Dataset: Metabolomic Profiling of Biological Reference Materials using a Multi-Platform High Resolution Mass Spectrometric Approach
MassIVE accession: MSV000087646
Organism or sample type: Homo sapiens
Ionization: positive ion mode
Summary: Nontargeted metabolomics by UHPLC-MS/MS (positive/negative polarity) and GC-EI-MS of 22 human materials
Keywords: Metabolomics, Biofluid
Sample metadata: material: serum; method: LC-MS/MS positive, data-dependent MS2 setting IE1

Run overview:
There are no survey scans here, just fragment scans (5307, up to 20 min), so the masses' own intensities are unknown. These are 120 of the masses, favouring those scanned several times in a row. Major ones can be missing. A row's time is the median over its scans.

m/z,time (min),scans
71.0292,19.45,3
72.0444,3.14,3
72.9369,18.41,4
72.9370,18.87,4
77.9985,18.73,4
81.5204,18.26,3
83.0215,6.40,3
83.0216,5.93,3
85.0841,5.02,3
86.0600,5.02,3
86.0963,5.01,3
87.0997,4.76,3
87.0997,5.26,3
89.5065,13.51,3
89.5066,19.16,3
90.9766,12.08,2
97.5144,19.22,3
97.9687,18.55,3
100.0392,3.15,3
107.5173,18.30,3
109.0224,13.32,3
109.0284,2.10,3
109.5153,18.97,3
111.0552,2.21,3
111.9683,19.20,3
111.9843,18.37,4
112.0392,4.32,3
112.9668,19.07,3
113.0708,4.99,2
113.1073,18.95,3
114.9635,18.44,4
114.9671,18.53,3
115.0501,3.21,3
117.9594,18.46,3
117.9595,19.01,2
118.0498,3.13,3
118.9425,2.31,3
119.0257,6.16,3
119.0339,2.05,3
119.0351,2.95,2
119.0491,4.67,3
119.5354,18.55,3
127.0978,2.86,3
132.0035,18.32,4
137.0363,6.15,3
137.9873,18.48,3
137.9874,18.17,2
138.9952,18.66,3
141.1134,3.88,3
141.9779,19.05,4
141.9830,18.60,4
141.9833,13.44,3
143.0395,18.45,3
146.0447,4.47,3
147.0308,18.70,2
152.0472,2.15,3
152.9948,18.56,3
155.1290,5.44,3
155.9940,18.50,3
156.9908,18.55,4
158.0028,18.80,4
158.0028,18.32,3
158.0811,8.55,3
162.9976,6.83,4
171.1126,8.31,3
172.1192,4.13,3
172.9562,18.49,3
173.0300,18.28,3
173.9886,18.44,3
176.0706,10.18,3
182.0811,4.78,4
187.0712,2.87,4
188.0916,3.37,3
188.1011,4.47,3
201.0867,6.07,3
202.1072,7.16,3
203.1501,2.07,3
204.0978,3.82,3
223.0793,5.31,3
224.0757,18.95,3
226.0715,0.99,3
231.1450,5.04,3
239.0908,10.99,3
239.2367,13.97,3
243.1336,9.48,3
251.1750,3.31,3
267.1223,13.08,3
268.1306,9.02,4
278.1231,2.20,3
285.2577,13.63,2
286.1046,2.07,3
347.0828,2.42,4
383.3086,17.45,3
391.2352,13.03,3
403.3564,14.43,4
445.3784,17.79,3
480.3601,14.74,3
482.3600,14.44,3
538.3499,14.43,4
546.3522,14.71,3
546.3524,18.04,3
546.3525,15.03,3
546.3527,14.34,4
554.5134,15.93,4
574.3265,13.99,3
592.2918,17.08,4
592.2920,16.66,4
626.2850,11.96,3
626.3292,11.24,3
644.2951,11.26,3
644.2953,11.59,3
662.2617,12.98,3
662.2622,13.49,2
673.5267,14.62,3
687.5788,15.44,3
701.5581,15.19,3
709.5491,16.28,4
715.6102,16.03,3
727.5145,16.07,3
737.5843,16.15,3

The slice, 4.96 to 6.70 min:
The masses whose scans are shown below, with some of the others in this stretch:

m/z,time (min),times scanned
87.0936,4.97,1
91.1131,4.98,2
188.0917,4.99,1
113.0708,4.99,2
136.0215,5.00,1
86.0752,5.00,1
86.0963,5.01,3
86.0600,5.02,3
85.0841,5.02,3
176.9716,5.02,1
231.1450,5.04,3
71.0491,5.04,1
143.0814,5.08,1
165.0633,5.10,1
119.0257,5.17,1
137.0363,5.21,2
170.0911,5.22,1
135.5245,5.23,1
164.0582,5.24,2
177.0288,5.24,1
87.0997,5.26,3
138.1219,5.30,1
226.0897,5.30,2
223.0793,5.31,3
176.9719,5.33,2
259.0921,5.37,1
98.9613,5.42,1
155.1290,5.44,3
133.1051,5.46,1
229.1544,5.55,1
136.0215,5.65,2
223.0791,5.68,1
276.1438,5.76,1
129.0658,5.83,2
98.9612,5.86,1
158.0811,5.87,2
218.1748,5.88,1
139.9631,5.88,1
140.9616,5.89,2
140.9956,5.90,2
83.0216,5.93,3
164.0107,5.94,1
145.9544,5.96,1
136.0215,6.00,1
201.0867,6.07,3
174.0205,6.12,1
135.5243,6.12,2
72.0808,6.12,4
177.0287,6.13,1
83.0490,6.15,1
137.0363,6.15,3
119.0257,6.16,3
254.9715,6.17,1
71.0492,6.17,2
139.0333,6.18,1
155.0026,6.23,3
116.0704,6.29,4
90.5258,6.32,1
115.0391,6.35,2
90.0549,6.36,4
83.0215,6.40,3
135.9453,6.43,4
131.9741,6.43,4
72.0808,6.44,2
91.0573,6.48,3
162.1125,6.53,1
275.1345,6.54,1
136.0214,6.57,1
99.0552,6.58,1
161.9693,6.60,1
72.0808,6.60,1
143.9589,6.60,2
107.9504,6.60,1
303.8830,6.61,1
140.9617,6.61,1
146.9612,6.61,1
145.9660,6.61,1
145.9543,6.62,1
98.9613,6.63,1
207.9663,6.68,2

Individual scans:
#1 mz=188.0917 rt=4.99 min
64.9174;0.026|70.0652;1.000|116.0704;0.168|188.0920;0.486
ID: Likely formula C8H13NO4 ([M+H]+, ion C8H14NO4+). Class: Carboxylic acids and derivatives.
Peaks:
188.0920 = precursor
116.0704 = C5H10NO2+
70.0652 = C4H8N+

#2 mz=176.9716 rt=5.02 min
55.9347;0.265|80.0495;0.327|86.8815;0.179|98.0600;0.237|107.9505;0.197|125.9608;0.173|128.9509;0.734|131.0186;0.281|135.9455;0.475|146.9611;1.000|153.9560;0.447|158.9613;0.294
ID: Likely inorganic or metal-containing ion.

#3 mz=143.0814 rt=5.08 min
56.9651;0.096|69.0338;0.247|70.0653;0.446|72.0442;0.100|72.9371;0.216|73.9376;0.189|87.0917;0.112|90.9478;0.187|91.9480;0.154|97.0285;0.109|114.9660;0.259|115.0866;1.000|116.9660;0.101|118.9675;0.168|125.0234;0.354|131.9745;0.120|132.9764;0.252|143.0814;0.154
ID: The ion is C6H11N2O2+.

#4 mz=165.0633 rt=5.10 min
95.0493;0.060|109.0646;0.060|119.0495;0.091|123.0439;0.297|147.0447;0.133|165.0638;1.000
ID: Ion formula probably C6H10N2NaO2+. This ion alone may not settle the call.

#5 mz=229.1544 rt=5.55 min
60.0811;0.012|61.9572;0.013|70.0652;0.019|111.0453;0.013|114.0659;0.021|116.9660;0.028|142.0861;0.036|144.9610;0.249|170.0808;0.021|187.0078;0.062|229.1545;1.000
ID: The ion is C11H21N2O3+. This scan alone may not settle the call.

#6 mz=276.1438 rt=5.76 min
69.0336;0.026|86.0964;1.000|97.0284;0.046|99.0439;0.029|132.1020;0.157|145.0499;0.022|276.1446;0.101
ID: The ion is C12H22NO6+.
Peaks:
276.1446 = precursor
132.1020 = C6H14NO2+
97.0284 = C5H5O2+
86.0964 = C5H12N+

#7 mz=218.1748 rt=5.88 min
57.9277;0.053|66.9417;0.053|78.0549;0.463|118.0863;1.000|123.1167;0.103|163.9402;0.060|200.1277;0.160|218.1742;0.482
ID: Likely formula C11H23NO3 ([M+H]+, ion C11H24NO3+).
Peaks:
218.1742 = precursor
123.1167 = C9H15+
118.0863 = C5H12NO2+
78.0549 = C2H8NO2+
Possible structures for C11H23NO3 [M+H]+ (probability):
CC1(C)CC(O)CC(C)(C)N1CC(O)O (in silico) (0.15)
1-(2-hydroxyethoxy)-2,2,6,6-tetramethylpiperidin-4-ol, CC1(C)CC(O)CC(C)(C)N1OCCO (0.05)
not listed (0.80)

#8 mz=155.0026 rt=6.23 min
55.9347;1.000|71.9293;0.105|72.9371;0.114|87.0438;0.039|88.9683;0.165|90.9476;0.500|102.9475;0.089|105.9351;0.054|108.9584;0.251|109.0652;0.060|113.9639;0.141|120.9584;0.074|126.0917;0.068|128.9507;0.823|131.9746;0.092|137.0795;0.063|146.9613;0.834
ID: Likely inorganic or metal-containing ion.

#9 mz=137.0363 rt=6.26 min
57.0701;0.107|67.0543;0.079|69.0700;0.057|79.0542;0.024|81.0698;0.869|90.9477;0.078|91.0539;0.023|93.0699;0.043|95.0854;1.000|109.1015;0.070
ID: Neutral losses: HPO3 to 57.0701. Fragments with one fitting formula: 69.0700 C5H9+, 57.0701 C4H9+.

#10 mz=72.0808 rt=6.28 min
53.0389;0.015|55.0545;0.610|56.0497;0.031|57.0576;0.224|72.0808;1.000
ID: Likely formula C4H9N ([M+H]+, ion C4H10N+).
Peaks:
72.0808 = precursor
56.0497 = C3H6N+
55.0545 = C4H7+
Possible structures (probability):
Pyrrolidine, C1CCNC1 as [M+H]+ (0.19)
1-amino-2-methylpropan-2-ol, CC(C)(O)CN as [M+H-H2O]+ (0.05)
not listed (0.76)

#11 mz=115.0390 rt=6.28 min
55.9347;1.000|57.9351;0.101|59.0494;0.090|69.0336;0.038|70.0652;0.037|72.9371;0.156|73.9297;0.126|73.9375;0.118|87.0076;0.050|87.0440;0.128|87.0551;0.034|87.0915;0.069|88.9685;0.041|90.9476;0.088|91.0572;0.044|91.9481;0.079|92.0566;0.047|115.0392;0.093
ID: The ion is C5H7O3+. This scan alone may not settle the call. Much of the strong signal is not assigned to this ion.

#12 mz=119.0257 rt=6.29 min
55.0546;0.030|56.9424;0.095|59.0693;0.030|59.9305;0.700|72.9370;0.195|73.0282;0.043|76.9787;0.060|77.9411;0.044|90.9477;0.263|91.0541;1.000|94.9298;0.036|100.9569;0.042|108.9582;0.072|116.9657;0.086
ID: Likely inorganic or metal-containing ion.

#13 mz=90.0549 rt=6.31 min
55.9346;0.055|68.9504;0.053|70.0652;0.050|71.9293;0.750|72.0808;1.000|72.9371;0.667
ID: Ion formula probably C3H8NO2+. Much of the strong signal is not assigned to this ion.

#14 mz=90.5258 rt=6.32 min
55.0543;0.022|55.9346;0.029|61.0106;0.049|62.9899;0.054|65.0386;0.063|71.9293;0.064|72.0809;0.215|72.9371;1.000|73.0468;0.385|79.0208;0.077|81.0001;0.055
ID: No confident match or formula.

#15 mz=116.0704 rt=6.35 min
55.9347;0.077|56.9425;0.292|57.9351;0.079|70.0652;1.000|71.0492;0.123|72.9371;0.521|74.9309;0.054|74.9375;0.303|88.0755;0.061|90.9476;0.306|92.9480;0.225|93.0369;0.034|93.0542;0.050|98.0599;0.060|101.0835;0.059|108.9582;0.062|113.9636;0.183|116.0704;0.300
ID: Likely Proline, O=C(O)C1CCCN1 (C5H9NO2, [M+H]+). Much of the strong signal is not assigned to this ion.

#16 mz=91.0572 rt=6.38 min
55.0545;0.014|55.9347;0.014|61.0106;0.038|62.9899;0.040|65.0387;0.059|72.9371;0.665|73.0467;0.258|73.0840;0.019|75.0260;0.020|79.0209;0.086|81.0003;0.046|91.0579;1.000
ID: Neutral losses: H2O to 73.0467.

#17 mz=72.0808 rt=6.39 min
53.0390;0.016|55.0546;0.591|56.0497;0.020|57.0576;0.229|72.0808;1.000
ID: Likely formula C4H9N ([M+H]+, ion C4H10N+).
Peaks:
72.0808 = precursor
55.0546 = C4H7+
Possible structures (probability):
Pyrrolidine, C1CCNC1 as [M+H]+ (0.38)
1-amino-2-methylpropan-2-ol, CC(C)(O)CN as [M+H-H2O]+ (0.05)
not listed (0.57)

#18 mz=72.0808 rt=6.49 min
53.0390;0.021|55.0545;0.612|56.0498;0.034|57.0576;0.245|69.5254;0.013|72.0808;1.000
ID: Likely formula C4H9N ([M+H]+, ion C4H10N+).
Peaks:
72.0808 = precursor
56.0498 = C3H6N+
55.0545 = C4H7+
Possible structures (probability):
Pyrrolidine, C1CCNC1 as [M+H]+ (0.19)
1-amino-2-methylpropan-2-ol, CC(C)(O)CN as [M+H-H2O]+ (0.05)
not listed (0.76)

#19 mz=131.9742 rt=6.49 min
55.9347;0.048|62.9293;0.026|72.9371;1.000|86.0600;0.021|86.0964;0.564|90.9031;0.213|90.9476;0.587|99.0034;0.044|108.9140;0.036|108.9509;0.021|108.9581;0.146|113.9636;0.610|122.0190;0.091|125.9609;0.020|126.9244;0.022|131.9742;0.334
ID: Likely inorganic or metal-containing ion.

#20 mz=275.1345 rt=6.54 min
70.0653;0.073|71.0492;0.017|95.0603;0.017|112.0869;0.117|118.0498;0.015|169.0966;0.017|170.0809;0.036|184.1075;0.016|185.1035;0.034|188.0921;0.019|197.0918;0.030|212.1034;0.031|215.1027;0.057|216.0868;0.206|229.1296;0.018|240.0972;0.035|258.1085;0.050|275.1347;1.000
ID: Likely formula C10H18N4O5 ([M+H]+, ion C10H19N4O5+). Class: Carboxylic acids and derivatives.
Peaks:
275.1347 = precursor
258.1085 = C10H16N3O5+
240.0972 = C10H14N3O4+
229.1296 = C9H17N4O3+
216.0868 = C9H14NO5+
215.1027 = C9H15N2O4+
212.1034 = C9H14N3O3+
197.0918 = C9H13N2O3+
188.0921 = C8H14NO4+
185.1035 = C7H13N4O2+
184.1075 = C8H14N3O2+
170.0809 = C8H12NO3+
169.0966 = C8H13N2O2+
118.0498 = C4H8NO3+
112.0869 = C5H10N3+
95.0603 = C5H7N2+
71.0492 = C4H7O+
70.0653 = C4H8N+

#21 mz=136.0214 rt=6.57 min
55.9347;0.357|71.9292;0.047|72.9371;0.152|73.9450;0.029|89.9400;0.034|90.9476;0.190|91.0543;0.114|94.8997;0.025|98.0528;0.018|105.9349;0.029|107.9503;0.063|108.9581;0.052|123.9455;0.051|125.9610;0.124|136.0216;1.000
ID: Likely inorganic or metal-containing ion.

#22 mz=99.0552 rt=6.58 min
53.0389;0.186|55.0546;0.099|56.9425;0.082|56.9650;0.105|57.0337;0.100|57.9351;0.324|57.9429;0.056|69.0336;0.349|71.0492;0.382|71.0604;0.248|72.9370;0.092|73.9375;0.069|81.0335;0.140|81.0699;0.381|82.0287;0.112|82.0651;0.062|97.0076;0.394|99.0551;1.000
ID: The ion is C4H7N2O+.

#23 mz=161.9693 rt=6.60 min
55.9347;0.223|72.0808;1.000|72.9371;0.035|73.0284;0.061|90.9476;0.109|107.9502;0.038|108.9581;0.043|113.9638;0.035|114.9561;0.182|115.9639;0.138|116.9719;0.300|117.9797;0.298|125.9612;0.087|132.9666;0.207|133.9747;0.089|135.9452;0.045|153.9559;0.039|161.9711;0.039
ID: Likely inorganic or metal-containing ion.

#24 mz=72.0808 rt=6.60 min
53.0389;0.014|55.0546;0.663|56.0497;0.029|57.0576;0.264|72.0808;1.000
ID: Likely formula C4H9N ([M+H]+, ion C4H10N+).
Peaks:
72.0808 = precursor
56.0497 = C3H6N+
55.0546 = C4H7+
Possible structures (probability):
Pyrrolidine, C1CCNC1 as [M+H]+ (0.19)
1-amino-2-methylpropan-2-ol, CC(C)(O)CN as [M+H-H2O]+ (0.05)
not listed (0.76)

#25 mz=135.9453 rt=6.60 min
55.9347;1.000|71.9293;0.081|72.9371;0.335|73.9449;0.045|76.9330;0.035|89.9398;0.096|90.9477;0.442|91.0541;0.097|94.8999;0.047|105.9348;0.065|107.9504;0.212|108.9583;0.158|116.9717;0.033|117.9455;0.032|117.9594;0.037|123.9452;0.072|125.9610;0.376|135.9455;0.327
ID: Likely inorganic or metal-containing ion.

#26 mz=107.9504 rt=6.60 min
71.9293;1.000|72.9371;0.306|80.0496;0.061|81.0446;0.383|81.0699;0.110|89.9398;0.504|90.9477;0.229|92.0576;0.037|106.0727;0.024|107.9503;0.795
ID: Likely inorganic or metal-containing ion.

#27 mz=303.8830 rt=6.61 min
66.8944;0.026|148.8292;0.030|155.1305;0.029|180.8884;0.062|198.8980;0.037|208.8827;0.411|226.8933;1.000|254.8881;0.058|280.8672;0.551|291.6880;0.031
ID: Likely inorganic or metal-containing ion.

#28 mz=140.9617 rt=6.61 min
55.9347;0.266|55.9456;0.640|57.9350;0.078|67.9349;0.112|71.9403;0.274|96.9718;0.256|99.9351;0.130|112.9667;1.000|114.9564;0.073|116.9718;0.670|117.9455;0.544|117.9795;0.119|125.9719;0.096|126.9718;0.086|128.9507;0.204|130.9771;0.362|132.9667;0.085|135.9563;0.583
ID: Likely inorganic or metal-containing ion.

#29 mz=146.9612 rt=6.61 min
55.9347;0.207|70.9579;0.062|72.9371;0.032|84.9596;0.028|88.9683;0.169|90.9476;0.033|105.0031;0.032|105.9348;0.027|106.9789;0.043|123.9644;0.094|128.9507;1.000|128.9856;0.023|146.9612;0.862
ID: Likely inorganic or metal-containing ion.

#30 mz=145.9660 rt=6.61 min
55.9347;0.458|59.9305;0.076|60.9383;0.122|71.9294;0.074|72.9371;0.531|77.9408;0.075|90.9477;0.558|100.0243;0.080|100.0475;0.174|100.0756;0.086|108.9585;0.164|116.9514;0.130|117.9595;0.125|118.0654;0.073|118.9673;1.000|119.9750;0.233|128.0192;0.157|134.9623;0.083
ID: Likely inorganic or metal-containing ion.

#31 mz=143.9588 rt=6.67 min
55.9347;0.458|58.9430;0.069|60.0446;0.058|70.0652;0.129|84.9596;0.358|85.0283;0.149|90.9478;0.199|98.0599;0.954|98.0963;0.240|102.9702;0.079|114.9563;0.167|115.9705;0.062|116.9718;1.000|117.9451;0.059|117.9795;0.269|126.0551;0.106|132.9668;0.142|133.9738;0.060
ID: Likely inorganic or metal-containing ion.

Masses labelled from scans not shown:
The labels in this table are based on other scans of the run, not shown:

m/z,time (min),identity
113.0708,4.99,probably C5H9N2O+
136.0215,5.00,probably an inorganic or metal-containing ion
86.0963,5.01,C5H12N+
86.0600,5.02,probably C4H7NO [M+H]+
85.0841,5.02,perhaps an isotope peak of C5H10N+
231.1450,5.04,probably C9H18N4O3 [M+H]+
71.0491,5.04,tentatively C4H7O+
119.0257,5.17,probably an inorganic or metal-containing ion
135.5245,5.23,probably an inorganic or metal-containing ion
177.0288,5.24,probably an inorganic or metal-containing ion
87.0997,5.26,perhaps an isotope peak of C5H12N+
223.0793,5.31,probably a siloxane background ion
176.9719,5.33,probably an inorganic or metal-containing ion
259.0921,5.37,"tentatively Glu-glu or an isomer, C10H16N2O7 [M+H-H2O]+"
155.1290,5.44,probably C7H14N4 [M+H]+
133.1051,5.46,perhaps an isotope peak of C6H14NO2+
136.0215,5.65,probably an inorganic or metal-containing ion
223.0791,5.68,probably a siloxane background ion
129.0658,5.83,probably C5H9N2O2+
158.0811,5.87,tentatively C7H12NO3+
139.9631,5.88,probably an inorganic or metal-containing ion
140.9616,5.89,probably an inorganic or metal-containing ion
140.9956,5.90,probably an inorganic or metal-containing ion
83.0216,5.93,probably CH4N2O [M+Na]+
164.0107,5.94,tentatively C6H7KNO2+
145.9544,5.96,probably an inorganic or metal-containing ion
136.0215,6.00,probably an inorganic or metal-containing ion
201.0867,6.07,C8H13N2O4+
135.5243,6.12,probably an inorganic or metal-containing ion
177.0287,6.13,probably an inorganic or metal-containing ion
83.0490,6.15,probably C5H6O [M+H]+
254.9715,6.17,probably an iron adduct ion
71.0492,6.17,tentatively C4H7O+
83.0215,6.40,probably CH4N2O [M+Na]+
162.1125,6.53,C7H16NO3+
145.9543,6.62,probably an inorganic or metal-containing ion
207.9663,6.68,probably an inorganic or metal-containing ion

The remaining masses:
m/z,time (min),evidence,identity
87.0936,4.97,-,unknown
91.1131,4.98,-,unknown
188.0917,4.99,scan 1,probably C8H13NO4 [M+H]+
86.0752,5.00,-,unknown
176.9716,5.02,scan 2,probably an inorganic or metal-containing ion
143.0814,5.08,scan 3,probably C6H11N2O2+
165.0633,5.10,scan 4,tentatively C6H10N2NaO2+
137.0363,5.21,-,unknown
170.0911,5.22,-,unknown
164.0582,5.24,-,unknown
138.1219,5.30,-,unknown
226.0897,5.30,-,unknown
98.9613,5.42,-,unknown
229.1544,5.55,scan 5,probably C11H21N2O3+
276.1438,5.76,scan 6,C12H22NO6+
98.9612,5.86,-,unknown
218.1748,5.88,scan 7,probably C11H23NO3 [M+H]+
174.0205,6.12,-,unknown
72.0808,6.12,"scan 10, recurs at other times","probably C4H9N [M+H]+ (perhaps background, or a peak's tail)"
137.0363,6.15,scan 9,unknown
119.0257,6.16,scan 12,probably an inorganic or metal-containing ion
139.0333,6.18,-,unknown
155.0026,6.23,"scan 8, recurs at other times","probably an inorganic or metal-containing ion (perhaps background, or a peak's tail)"
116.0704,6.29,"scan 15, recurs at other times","likely Proline, C5H9NO2 [M+H]+ (the spectrum may be mixed) (perhaps background, or a peak's tail)"
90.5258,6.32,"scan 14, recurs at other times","unknown (perhaps background, or a peak's tail)"
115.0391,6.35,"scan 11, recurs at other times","probably C5H7O3+ (the spectrum may be mixed) (perhaps background, or a peak's tail)"
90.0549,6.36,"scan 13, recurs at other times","tentatively C3H8NO2+ (the spectrum may be mixed) (perhaps background, or a peak's tail)"
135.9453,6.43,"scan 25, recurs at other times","probably an inorganic or metal-containing ion (perhaps background, or a peak's tail)"
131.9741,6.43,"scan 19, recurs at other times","probably an inorganic or metal-containing ion (perhaps background, or a peak's tail)"
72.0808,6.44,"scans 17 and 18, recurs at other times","probably C4H9N [M+H]+ (perhaps background, or a peak's tail)"
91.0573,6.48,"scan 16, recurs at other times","unknown (perhaps background, or a peak's tail)"
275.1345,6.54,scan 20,probably C10H18N4O5 [M+H]+
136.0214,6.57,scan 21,probably an inorganic or metal-containing ion
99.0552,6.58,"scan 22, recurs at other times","probably C4H7N2O+ (perhaps background, or a peak's tail)"
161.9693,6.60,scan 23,probably an inorganic or metal-containing ion
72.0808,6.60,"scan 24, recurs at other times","probably C4H9N [M+H]+ (perhaps background, or a peak's tail)"
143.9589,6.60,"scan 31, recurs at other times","probably an inorganic or metal-containing ion (perhaps background, or a peak's tail)"
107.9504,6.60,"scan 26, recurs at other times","probably an inorganic or metal-containing ion (perhaps background, or a peak's tail)"
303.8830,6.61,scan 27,probably an inorganic or metal-containing ion
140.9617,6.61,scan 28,probably an inorganic or metal-containing ion
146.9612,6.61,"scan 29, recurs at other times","probably an inorganic or metal-containing ion (perhaps background, or a peak's tail)"
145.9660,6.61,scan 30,probably an inorganic or metal-containing ion
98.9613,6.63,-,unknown